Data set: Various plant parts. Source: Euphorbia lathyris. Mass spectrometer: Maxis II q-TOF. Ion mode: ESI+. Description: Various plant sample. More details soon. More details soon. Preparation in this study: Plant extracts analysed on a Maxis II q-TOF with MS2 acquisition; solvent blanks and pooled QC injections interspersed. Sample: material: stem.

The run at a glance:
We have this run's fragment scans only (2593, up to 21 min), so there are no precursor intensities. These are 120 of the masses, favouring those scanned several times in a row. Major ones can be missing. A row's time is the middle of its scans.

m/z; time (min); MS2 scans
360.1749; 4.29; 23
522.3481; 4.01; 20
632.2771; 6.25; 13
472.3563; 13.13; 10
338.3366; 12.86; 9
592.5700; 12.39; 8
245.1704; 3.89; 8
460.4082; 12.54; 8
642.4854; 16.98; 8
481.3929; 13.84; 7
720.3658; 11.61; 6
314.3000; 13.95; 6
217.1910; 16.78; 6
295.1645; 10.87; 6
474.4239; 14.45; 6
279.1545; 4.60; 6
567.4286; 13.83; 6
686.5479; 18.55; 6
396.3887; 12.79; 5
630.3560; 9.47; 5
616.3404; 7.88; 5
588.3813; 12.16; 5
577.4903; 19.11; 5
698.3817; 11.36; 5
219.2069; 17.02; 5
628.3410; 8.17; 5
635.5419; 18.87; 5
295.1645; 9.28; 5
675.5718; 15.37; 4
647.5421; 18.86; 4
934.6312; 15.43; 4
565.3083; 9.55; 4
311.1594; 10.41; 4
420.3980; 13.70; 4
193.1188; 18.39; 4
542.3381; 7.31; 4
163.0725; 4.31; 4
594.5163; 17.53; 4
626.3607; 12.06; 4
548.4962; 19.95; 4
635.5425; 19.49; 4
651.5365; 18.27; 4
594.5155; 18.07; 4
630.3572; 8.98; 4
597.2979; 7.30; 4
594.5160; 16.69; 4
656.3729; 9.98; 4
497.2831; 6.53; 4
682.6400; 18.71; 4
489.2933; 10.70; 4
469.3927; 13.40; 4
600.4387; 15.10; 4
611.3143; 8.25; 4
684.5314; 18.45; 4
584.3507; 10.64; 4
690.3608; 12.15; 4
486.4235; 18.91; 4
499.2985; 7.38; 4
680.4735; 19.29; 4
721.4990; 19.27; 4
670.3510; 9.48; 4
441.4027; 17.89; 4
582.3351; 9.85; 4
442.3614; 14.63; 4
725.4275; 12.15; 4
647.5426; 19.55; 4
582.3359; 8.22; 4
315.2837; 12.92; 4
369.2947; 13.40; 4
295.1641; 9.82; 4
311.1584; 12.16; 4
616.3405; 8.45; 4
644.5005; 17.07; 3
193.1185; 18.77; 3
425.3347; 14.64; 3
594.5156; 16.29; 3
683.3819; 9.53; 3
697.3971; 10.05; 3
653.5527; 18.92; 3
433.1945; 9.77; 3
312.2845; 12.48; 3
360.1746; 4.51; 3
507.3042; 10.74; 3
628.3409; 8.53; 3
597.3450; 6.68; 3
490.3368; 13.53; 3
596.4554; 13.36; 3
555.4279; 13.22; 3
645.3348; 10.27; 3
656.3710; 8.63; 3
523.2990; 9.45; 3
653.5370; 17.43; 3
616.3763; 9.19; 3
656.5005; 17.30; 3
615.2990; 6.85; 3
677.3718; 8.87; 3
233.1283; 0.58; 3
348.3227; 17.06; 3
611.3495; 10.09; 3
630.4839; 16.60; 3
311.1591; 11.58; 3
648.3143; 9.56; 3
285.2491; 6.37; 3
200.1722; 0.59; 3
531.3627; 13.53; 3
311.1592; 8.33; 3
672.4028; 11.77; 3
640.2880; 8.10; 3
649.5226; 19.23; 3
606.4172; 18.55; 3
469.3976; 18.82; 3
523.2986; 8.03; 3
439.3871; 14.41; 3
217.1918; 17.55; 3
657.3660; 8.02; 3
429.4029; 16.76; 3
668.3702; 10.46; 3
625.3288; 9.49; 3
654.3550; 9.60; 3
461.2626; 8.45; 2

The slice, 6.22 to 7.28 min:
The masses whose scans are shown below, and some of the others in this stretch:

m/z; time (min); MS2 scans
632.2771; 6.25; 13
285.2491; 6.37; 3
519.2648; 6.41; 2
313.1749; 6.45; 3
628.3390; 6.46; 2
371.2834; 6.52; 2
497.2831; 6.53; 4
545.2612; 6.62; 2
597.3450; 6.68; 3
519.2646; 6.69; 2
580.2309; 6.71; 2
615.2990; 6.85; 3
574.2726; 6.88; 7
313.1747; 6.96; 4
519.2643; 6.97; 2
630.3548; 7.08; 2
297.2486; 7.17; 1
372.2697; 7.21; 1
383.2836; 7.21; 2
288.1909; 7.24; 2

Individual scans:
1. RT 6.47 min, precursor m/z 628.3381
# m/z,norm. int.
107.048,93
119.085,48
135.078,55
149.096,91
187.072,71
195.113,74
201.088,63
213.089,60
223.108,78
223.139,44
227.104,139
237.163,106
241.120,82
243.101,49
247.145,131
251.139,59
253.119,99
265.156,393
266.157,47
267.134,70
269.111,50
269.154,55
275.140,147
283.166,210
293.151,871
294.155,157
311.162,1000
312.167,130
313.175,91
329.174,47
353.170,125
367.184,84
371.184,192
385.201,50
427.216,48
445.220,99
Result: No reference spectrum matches. Formula candidates: C35H51NO7P+, score 0.15.

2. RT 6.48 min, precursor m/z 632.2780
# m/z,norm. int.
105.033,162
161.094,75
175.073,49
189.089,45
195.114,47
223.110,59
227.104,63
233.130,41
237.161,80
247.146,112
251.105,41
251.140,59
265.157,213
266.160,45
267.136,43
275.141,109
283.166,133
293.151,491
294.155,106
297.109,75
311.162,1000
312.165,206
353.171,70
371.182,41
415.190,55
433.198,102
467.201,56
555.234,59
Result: Ion C36H42NO9+, likely [M+NH4]+ of C36H38O9; structure open. A better scan would help confirm this.
Fragment ions:
  105.033: C7H5O+
  161.094: C11H13O+
  175.073: C11H11O2+
  189.089: C12H13O2+
  195.114: C15H15+
  223.110: C16H15O+
  227.104: C15H15O2+
  233.130: C18H17+
  237.161: C18H21+
  247.146: C19H19+
  251.105: C17H15O2+
  251.140: C18H19O+
  265.157: C19H21O+
  267.136: C18H19O2+
  275.141: C20H19O+
  283.166: C19H23O2+
  293.151: C20H21O2+
  297.109: C18H17O4+
  311.162: C20H23O3+
  353.171: C22H25O4+
  371.182: C22H27O5+
  415.190: C27H27O4+
  433.198: C27H29O5+
  555.234: C34H35O7+

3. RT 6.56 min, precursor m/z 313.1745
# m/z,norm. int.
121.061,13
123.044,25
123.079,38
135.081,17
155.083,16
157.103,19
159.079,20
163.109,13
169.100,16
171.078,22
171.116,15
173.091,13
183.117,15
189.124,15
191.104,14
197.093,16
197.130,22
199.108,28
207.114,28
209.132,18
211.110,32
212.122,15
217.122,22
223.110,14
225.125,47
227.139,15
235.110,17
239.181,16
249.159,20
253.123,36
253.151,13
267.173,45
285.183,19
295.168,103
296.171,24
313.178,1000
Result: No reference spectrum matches. No formula scored well. Losses from the precursor: C2H4O2 to 253.151, CH2O2 + H2O to 249.159.

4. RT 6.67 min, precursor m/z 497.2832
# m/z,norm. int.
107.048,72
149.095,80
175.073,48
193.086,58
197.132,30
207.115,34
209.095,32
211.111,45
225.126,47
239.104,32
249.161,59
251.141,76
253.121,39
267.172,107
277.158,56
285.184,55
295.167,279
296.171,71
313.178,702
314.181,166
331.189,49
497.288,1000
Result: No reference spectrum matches. Formula candidates: C30H42O4P+, score 0.70. If C30H42O4P+: assigned ions: 149.095 C10H13O+, 107.048 C7H7O+.

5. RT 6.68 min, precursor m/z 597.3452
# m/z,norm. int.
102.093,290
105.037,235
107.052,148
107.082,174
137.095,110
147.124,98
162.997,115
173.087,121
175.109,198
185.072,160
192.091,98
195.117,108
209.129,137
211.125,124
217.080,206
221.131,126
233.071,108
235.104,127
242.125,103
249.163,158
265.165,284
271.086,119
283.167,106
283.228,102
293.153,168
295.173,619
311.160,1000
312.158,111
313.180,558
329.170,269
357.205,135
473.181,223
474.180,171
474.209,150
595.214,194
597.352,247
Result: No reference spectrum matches. No formula scored well. Small ions: 147.124 C5H15N4O+.

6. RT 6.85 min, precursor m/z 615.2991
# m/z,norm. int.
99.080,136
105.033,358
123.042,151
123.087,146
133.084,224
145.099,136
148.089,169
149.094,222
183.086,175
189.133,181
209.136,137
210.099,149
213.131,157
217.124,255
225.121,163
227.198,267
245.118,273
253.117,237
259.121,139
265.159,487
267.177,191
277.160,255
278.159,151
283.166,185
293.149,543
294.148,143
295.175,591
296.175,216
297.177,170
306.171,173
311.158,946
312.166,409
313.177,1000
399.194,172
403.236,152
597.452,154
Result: Ion formula probably C36H43N2O7+. This ion alone may not settle the call.
Fragment ions:
  99.080: C6H11O+
  105.033: C7H5O+
  123.042: C2H7N2O4+
  183.086: C6H15O6+
  209.136: C9H21O5+
  217.124: C14H17O2+
  225.121: C11H17N2O3+
  227.198: C14H27O2+
  245.118: C15H17O3+
  253.117: C12H17N2O4+
  259.121: C18H15N2+
  265.159: C19H21O+
  277.160: C20H21O+
  278.159: C12H24NO6+
  293.149: C15H21N2O4+
  294.148: C19H20NO2+
  295.175: C13H27O7+
  306.171: C17H24NO4+
  311.158: C15H23N2O5+
  403.236: C26H31N2O2+

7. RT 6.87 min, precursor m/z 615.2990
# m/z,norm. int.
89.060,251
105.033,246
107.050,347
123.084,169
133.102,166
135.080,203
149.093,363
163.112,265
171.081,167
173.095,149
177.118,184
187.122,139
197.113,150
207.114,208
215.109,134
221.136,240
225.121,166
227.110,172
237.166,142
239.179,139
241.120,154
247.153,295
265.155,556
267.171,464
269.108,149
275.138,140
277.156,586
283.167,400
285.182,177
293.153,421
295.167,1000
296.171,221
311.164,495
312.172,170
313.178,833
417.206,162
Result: Ion formula probably C36H43N2O7+. This ion alone may not settle the call.
Fragment ions:
  105.033: C7H5O+
  107.050: C7H7O+
  133.102: C10H13+
  135.080: C9H11O+
  149.093: C5H13N2O3+
  163.112: C11H15O+
  171.081: C12H11O+
  173.095: C12H13O+
  187.122: C12H15N2+
  197.113: C6H17N2O5+
  215.109: C14H15O2+
  227.110: C8H19O7+
  237.166: C18H21+
  239.179: C18H23+
  247.153: C12H23O5+
  269.108: C19H13N2+
  275.138: C15H19N2O3+
  293.153: C20H21O2+
  311.164: C20H23O3+
  312.172: C23H22N+
  417.206: C27H29O4+

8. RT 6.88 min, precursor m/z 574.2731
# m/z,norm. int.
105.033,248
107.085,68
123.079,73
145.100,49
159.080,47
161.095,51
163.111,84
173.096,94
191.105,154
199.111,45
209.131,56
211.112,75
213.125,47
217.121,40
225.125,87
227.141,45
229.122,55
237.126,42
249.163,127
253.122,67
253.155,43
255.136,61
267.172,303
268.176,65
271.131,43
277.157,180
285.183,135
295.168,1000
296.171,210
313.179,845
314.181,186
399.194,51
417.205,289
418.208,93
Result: [M+NH4]+ of C34H36O7; a weak lead is Ingenol 3,20-dibenzoate, CC1=CC23C(=O)C(C=C(COC(=O)c4ccccc4)C(O)C2(O)C1OC(=O)c1ccccc1)C1C(CC3C)C1(C)C or something close to it.
Fragment ions:
  105.033: C7H5O+
  107.085: C8H11+
  123.079: C8H11O+
  145.100: C11H13+
  159.080: C11H11O+
  161.095: C11H13O+
  163.111: C11H15O+
  173.096: C12H13O+
  191.105: C12H15O2+
  199.111: C14H15O+
  209.131: C16H17+
  211.112: C15H15O+
  213.125: C15H17O+
  217.121: C14H17O2+
  225.125: C16H17O+
  227.141: C16H19O+
  229.122: C15H17O2+
  237.126: C17H17O+
  249.163: C19H21+
  253.122: C17H17O2+
  255.136: C17H19O2+
  267.172: C19H23O+
  271.131: C17H19O3+
  277.157: C20H21O+
  285.183: C19H25O2+
  295.168: C20H23O2+
  313.179: C20H25O3+
  399.194: C27H27O3+
  417.205: C27H29O4+

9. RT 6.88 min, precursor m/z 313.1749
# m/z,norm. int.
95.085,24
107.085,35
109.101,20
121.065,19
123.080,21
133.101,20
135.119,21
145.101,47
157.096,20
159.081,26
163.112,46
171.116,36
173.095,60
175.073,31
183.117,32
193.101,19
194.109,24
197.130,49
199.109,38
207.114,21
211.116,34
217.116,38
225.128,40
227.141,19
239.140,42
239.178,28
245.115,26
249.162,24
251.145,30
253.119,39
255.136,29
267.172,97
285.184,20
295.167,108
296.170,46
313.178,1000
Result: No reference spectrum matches. Formula candidates: C15H25N2O5+, score 0.85. Top candidate: [M+H]+ of C15H24N2O5. If C15H25N2O5+: assigned ions: 295.167 C15H23N2O4+, 285.184 C14H25N2O4+, 267.172 C14H23N2O3+, 255.136 C12H19N2O4+, 253.119 C12H17N2O4+, 249.162 C14H21N2O2+, 239.140 C12H19N2O3+, 217.116 C9H17N2O4+, 207.114 C11H15N2O2+, 197.130 C10H17N2O2+, 183.117 C14H15+, 175.073 C6H11N2O4+, 173.095 C12H13O+, 171.116 C13H15+, 163.112 C11H15O+, 159.081 C11H11O+, 157.096 C7H13N2O2+, 145.101 C11H13+, 133.101 C10H13+, 123.080 C8H11O+, 121.065 C8H9O+, 109.101 C8H13+, 107.085 C8H11+, 95.085 C7H11+.

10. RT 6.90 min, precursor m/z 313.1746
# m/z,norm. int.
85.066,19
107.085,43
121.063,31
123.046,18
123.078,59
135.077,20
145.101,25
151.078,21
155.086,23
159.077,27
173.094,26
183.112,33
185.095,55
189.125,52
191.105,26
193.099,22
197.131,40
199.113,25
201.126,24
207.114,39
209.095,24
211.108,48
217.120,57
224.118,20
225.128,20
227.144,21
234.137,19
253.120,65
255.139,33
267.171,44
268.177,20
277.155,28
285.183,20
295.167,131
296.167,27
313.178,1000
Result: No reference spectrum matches. Formula candidates: C15H25N2O5+, score 0.83. Top candidate: [M+H]+ of C15H24N2O5. If C15H25N2O5+: fragment formulas: 295.167 C15H23N2O4+, 285.183 C14H25N2O4+, 277.155 C15H21N2O3+, 267.171 C14H23N2O3+, 253.120 C12H17N2O4+, 211.108 C10H15N2O3+, 207.114 C11H15N2O2+, 201.126 C14H17O+, 199.113 C14H15O+, 191.105 C12H15O2+, 189.125 C13H17O+, 185.095 C13H13O+, 183.112 C9H15N2O2+, 173.094 C12H13O+, 159.077 C6H11N2O3+, 155.086 C12H11+, 145.101 C11H13+, 135.077 C4H11N2O3+, 123.078 C3H11N2O3+, 123.046 C7H7O2+, 121.063 C8H9O+, 107.085 C8H11+, 85.066 C5H9O+. Losses from the precursor: 2 H2O to 277.155, CH2O2 to 267.171.

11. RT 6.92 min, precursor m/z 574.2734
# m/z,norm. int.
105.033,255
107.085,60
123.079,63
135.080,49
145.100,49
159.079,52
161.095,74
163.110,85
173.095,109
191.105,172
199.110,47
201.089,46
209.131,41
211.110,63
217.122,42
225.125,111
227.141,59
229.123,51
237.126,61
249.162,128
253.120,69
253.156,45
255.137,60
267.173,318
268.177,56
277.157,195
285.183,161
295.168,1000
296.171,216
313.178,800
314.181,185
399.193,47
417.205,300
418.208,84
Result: [M+NH4]+ of C34H36O7; a weak lead is Ingenol 3,20-dibenzoate, CC1=CC23C(=O)C(C=C(COC(=O)c4ccccc4)C(O)C2(O)C1OC(=O)c1ccccc1)C1C(CC3C)C1(C)C or something close to it. Class: Prenol lipids.
Fragment ions:
  105.033: C7H5O+
  107.085: C8H11+
  123.079: C8H11O+
  135.080: C9H11O+
  145.100: C11H13+
  159.079: C11H11O+
  161.095: C11H13O+
  163.110: C11H15O+
  173.095: C12H13O+
  191.105: C12H15O2+
  199.110: C14H15O+
  201.089: C13H13O2+
  209.131: C16H17+
  211.110: C15H15O+
  217.122: C14H17O2+
  225.125: C16H17O+
  227.141: C16H19O+
  229.123: C15H17O2+
  237.126: C17H17O+
  249.162: C19H21+
  253.120: C17H17O2+
  253.156: C18H21O+
  255.137: C17H19O2+
  267.173: C19H23O+
  277.157: C20H21O+
  285.183: C19H25O2+
  295.168: C20H23O2+
  313.178: C20H25O3+
  399.193: C27H27O3+
  417.205: C27H29O4+

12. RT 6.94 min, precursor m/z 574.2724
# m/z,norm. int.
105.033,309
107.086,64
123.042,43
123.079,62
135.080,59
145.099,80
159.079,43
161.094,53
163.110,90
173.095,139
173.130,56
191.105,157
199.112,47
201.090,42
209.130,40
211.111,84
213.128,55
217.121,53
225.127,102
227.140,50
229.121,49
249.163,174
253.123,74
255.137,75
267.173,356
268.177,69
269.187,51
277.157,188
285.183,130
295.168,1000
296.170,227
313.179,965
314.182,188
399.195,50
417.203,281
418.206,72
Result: [M+NH4]+ of C34H36O7; a weak lead is Ingenol 3,20-dibenzoate, CC1=CC23C(=O)C(C=C(COC(=O)c4ccccc4)C(O)C2(O)C1OC(=O)c1ccccc1)C1C(CC3C)C1(C)C or something close to it.
Fragment ions:
  105.033: C7H5O+
  107.086: C8H11+
  123.042: C7H7O2+
  123.079: C8H11O+
  135.080: C9H11O+
  145.099: C11H13+
  159.079: C11H11O+
  161.094: C11H13O+
  163.110: C11H15O+
  173.095: C12H13O+
  173.130: C13H17+
  191.105: C12H15O2+
  199.112: C14H15O+
  201.090: C13H13O2+
  209.130: C16H17+
  211.111: C15H15O+
  213.128: C15H17O+
  217.121: C14H17O2+
  225.127: C16H17O+
  229.121: C15H17O2+
  249.163: C19H21+
  253.123: C17H17O2+
  255.137: C17H19O2+
  267.173: C19H23O+
  269.187: C19H25O+
  277.157: C20H21O+
  285.183: C19H25O2+
  295.168: C20H23O2+
  313.179: C20H25O3+
  399.195: C27H27O3+
  417.203: C27H29O4+

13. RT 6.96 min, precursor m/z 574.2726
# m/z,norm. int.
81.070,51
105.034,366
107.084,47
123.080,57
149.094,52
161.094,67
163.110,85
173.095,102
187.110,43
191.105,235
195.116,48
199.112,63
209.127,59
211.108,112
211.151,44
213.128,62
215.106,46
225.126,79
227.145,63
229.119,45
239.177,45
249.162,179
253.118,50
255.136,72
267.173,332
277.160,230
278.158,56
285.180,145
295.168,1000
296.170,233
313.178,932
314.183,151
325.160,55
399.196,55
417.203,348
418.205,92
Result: [M+NH4]+ of C34H36O7; a weak lead is Ingenol 3,20-dibenzoate, CC1=CC23C(=O)C(C=C(COC(=O)c4ccccc4)C(O)C2(O)C1OC(=O)c1ccccc1)C1C(CC3C)C1(C)C or something close to it.
Fragment ions:
  81.070: C6H9+
  105.034: C7H5O+
  107.084: C8H11+
  123.080: C8H11O+
  161.094: C11H13O+
  163.110: C11H15O+
  173.095: C12H13O+
  187.110: C13H15O+
  191.105: C12H15O2+
  195.116: C15H15+
  199.112: C14H15O+
  213.128: C15H17O+
  215.106: C14H15O2+
  225.126: C16H17O+
  227.145: C16H19O+
  239.177: C18H23+
  249.162: C19H21+
  255.136: C17H19O2+
  267.173: C19H23O+
  277.160: C20H21O+
  278.158: C12H24NO6+
  295.168: C20H23O2+
  313.178: C20H25O3+
  399.196: C27H27O3+
  417.203: C27H29O4+

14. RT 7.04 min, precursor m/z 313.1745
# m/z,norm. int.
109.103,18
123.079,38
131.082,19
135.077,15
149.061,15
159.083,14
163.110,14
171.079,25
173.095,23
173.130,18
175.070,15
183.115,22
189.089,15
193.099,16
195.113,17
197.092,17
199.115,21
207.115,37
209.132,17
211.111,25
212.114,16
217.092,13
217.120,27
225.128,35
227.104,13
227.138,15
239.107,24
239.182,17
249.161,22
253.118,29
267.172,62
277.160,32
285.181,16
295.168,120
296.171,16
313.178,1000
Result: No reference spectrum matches. Formula candidates: C15H25N2O5+, score 0.78. Top candidate: [M+H]+ of C15H24N2O5. If C15H25N2O5+: peaks explained: 295.168 C15H23N2O4+, 285.181 C14H25N2O4+, 267.172 C14H23N2O3+, 253.118 C12H17N2O4+, 249.161 C14H21N2O2+, 227.138 C11H19N2O3+, 207.115 C11H15N2O2+, 197.092 C9H13N2O3+, 195.113 C10H15N2O2+, 183.115 C14H15+, 175.070 C6H11N2O4+, 173.130 C13H17+, 173.095 C12H13O+, 171.079 C12H11O+, 163.110 C11H15O+, 149.061 C9H9O2+, 135.077 C4H11N2O3+, 131.082 C5H11N2O2+, 123.079 C8H11O+, 109.103 C8H13+. Losses from the precursor: CO to 285.181, CH2O2 + H2O to 249.161.

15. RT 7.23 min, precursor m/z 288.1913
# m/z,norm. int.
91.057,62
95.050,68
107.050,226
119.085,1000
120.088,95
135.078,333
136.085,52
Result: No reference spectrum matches. Formula candidates: C13H26N3O4+, score 0.41.

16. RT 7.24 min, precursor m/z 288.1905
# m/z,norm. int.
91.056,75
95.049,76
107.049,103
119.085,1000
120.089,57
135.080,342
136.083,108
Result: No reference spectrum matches. Formula candidates: C13H26N3O4+, score 0.38.

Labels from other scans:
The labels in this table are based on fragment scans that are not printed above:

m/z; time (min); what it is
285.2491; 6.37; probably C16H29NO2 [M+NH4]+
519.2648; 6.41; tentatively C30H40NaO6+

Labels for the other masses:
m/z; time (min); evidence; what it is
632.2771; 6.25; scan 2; probably C36H38O9 [M+NH4]+
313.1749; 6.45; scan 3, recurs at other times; not assigned (perhaps background, or a peak's tail)
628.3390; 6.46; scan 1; not assigned
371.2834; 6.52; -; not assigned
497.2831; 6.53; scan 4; not assigned
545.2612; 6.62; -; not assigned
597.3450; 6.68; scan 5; not assigned
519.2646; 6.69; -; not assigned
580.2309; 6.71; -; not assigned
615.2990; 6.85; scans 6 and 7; tentatively C36H43N2O7+
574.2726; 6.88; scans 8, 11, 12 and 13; tentatively Ingenol 3,20-dibenzoate or an isomer, C34H36O7 [M+NH4]+
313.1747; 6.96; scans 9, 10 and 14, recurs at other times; not assigned (perhaps background, or a peak's tail)
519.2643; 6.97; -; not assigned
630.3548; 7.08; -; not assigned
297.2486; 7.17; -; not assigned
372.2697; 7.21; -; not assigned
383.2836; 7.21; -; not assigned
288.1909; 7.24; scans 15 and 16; not assigned